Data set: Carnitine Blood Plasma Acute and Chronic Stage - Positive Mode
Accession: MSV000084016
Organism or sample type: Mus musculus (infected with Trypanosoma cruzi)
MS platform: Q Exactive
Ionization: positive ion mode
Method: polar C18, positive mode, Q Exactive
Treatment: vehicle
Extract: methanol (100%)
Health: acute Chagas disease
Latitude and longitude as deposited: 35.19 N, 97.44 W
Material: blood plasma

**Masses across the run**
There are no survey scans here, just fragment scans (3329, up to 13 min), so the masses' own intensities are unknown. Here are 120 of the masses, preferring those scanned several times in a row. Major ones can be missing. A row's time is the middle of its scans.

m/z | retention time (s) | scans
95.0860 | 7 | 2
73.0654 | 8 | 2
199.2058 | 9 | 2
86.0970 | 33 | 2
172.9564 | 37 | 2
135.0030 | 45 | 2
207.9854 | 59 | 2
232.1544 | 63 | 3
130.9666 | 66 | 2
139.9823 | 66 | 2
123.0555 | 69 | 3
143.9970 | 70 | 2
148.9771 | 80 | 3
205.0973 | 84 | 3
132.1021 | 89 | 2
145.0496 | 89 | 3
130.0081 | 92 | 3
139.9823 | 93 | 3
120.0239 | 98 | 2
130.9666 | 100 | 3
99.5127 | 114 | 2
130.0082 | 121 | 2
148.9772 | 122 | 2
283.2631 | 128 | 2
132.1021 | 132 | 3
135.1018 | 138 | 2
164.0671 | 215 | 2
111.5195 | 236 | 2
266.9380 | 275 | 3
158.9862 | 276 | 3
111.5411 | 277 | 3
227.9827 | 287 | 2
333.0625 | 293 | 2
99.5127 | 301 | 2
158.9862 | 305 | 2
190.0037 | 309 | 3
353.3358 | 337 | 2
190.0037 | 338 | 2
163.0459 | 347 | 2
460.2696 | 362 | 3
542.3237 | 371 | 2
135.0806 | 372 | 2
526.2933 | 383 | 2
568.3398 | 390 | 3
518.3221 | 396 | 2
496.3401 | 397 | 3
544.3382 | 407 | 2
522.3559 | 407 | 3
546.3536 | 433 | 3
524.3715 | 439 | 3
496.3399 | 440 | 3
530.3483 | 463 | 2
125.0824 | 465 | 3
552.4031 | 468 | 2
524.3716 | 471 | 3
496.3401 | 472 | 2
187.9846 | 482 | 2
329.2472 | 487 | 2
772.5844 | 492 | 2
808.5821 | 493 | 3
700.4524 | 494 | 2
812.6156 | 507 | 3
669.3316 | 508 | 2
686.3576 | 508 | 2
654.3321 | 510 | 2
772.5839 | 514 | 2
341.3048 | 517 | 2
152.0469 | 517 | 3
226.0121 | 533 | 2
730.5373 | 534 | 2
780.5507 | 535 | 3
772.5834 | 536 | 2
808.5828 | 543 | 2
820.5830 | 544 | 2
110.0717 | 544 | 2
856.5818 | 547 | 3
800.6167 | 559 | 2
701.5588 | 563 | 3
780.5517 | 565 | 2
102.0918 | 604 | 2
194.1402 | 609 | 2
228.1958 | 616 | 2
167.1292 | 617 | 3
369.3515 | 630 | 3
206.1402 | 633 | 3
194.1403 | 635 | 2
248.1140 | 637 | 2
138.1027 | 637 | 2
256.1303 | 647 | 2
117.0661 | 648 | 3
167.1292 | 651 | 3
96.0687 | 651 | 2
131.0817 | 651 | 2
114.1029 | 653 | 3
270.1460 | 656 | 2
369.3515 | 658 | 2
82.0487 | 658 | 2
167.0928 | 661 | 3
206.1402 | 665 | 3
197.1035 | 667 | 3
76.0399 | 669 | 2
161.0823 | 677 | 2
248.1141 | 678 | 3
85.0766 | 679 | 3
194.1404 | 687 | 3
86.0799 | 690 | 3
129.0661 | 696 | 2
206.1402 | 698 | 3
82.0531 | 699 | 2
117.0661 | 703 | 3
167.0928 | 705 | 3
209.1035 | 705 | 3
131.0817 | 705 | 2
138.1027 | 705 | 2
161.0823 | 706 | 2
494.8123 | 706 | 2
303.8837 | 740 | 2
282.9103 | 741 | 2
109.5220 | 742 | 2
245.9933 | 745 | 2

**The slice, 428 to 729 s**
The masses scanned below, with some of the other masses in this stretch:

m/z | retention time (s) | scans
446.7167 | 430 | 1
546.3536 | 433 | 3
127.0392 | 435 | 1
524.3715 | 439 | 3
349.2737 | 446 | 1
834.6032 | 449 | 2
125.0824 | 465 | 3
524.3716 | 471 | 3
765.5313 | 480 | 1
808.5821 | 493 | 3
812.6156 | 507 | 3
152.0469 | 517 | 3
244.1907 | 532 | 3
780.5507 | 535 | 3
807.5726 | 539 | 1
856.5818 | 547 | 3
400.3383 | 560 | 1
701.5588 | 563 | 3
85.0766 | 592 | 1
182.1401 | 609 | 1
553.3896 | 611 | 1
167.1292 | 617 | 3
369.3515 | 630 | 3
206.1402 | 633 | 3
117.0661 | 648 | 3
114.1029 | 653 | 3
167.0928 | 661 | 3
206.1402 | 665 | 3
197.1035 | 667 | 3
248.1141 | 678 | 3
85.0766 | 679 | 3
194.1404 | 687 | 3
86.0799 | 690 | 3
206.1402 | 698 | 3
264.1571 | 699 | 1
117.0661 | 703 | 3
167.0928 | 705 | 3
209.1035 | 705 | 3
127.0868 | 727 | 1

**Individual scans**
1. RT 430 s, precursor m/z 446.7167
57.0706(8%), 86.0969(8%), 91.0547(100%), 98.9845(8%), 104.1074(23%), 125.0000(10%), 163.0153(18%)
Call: By mass alone: 104.1074 C5H14NO+, 91.0547 C7H7+, 86.0969 C5H12N+, 57.0706 C4H9+.

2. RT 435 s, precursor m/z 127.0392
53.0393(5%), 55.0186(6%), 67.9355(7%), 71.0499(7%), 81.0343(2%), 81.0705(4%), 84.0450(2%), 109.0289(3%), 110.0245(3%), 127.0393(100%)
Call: The ion is C6H7O3+. Likely class: Pyrans.
Peaks:
  53.0393 C4H5+
  55.0186 C3H3O+
  71.0499 C4H7O+
  81.0343 C5H5O+
  109.0289 C6H5O2+
  127.0393 C6H7O3+ (precursor)

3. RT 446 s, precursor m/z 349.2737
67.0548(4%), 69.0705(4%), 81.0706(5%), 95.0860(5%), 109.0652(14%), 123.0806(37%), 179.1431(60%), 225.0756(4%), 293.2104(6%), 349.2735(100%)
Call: The ion is C22H37O3+. Likely class: Fatty Acyls.
Peaks:
  67.0548 C5H7+
  69.0705 C5H9+
  81.0706 C6H9+
  95.0860 C7H11+
  109.0652 C7H9O+
  123.0806 C8H11O+
  179.1431 C12H19O+
  349.2735 C22H37O3+ (precursor)

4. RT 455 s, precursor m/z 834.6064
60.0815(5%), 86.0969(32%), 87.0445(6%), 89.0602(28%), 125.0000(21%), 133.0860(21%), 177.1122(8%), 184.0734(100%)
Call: Lipid PC 40:6 (C48H84NO8P, [M+H]+); chains and positions are not fixed.
Peaks:
  60.0815 C3H10N+
  86.0969 C5H12N+
  87.0445 C4H7O2+
  125.0000 C2H6O4P+
  184.0734 C5H15NO4P+

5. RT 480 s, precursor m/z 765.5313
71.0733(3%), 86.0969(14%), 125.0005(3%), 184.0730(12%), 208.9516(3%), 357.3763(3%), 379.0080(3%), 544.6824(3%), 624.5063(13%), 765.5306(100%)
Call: By mass alone: 86.0969 C5H12N+.

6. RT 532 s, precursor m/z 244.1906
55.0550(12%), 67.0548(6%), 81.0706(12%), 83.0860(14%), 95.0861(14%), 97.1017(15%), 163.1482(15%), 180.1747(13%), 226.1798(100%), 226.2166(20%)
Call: Ion C13H26NO3+, likely [M+H]+ of C13H25NO3; structure open.

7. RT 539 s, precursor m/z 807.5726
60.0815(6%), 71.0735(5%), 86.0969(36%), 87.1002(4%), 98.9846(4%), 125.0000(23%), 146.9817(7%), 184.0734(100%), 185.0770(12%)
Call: Likely the lipid PC 38:6 (C46H80NO8P, [M+H]+). The selected precursor is its M+1 isotope peak.

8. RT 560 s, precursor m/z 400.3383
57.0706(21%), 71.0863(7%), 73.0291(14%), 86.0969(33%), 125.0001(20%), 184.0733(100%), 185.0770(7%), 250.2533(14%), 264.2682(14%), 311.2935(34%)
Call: By mass alone: 86.0969 C5H12N+, 73.0291 C3H5O2+, 71.0863 C5H11+, 57.0706 C4H9+.

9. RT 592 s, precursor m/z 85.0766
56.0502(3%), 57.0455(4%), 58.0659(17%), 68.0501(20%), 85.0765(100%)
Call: Ion C4H9N2+, likely [M+H]+ of C4H8N2; structure open.
Chance of each structure for C4H8N2 [M+H]+:
  4-aminobutanenitrile, N#CCCCN 11%
  2-methylpropane-1,3-diimine, CC(C=N)C=N 4%
  not listed 85%
Peaks:
  56.0502 C3H6N+
  57.0455 C2H5N2+
  58.0659 C3H8N+
  68.0501 C4H6N+
  85.0765 C4H9N2+ (precursor)

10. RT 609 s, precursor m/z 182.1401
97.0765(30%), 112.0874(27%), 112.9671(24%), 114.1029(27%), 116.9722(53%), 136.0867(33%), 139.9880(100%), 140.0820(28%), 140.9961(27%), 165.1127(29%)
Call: Tentative composition C8H16N5+.
Peaks:
  97.0765 C5H9N2+
  112.0874 C5H10N3+
  114.1029 C5H12N3+
  136.0867 C7H10N3+

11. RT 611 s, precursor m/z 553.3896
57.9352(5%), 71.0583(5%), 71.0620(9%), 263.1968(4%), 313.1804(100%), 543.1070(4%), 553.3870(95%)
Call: Ranked ion formulas (unconfirmed): C35H53O5+ 0.18.

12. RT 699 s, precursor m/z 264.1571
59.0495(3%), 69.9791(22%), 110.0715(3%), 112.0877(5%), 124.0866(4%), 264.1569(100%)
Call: By mass alone: 59.0495 C3H7O+.

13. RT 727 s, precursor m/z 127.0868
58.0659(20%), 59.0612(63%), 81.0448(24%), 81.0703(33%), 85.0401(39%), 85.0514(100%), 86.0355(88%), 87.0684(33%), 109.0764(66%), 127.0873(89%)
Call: The ion is C6H11N2O+.
Peaks:
  58.0659 C3H8N+
  59.0612 C2H7N2+
  81.0448 C4H5N2+
  85.0401 C3H5N2O+
  109.0764 C6H9N2+
  127.0873 C6H11N2O+ (precursor)

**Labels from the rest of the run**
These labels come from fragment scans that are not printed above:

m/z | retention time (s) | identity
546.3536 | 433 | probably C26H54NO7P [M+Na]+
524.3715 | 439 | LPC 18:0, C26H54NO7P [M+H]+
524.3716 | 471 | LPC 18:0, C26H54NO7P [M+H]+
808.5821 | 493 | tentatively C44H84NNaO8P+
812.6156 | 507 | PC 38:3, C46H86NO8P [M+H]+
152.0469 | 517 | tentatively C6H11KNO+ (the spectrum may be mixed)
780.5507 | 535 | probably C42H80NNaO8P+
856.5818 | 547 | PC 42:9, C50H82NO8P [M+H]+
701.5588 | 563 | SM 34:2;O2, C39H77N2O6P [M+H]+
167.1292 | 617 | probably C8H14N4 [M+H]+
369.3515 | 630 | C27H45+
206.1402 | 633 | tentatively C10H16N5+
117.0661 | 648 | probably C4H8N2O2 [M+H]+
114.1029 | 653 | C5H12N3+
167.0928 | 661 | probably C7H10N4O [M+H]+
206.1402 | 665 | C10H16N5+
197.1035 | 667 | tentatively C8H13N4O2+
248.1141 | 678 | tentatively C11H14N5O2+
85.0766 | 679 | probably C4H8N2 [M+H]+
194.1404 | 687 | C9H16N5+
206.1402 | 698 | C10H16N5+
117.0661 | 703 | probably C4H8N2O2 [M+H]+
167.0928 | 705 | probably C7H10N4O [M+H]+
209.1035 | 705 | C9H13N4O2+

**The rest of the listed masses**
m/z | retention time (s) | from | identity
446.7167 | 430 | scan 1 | unlabelled
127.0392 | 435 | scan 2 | C6H7O3+
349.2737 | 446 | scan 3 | C22H37O3+
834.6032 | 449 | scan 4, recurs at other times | PC 40:6, C48H84NO8P [M+H]+ (perhaps background, or a peak's tail)
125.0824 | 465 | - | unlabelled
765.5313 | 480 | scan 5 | unlabelled
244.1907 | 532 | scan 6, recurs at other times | probably C13H25NO3 [M+H]+ (perhaps background, or a peak's tail)
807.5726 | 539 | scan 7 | perhaps an isotope peak of C46H81NO8P+
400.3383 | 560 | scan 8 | unlabelled
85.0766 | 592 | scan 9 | probably C4H8N2 [M+H]+
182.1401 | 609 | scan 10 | tentatively C8H16N5+
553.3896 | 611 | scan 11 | unlabelled
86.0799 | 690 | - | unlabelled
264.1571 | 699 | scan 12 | unlabelled
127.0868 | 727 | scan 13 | C6H11N2O+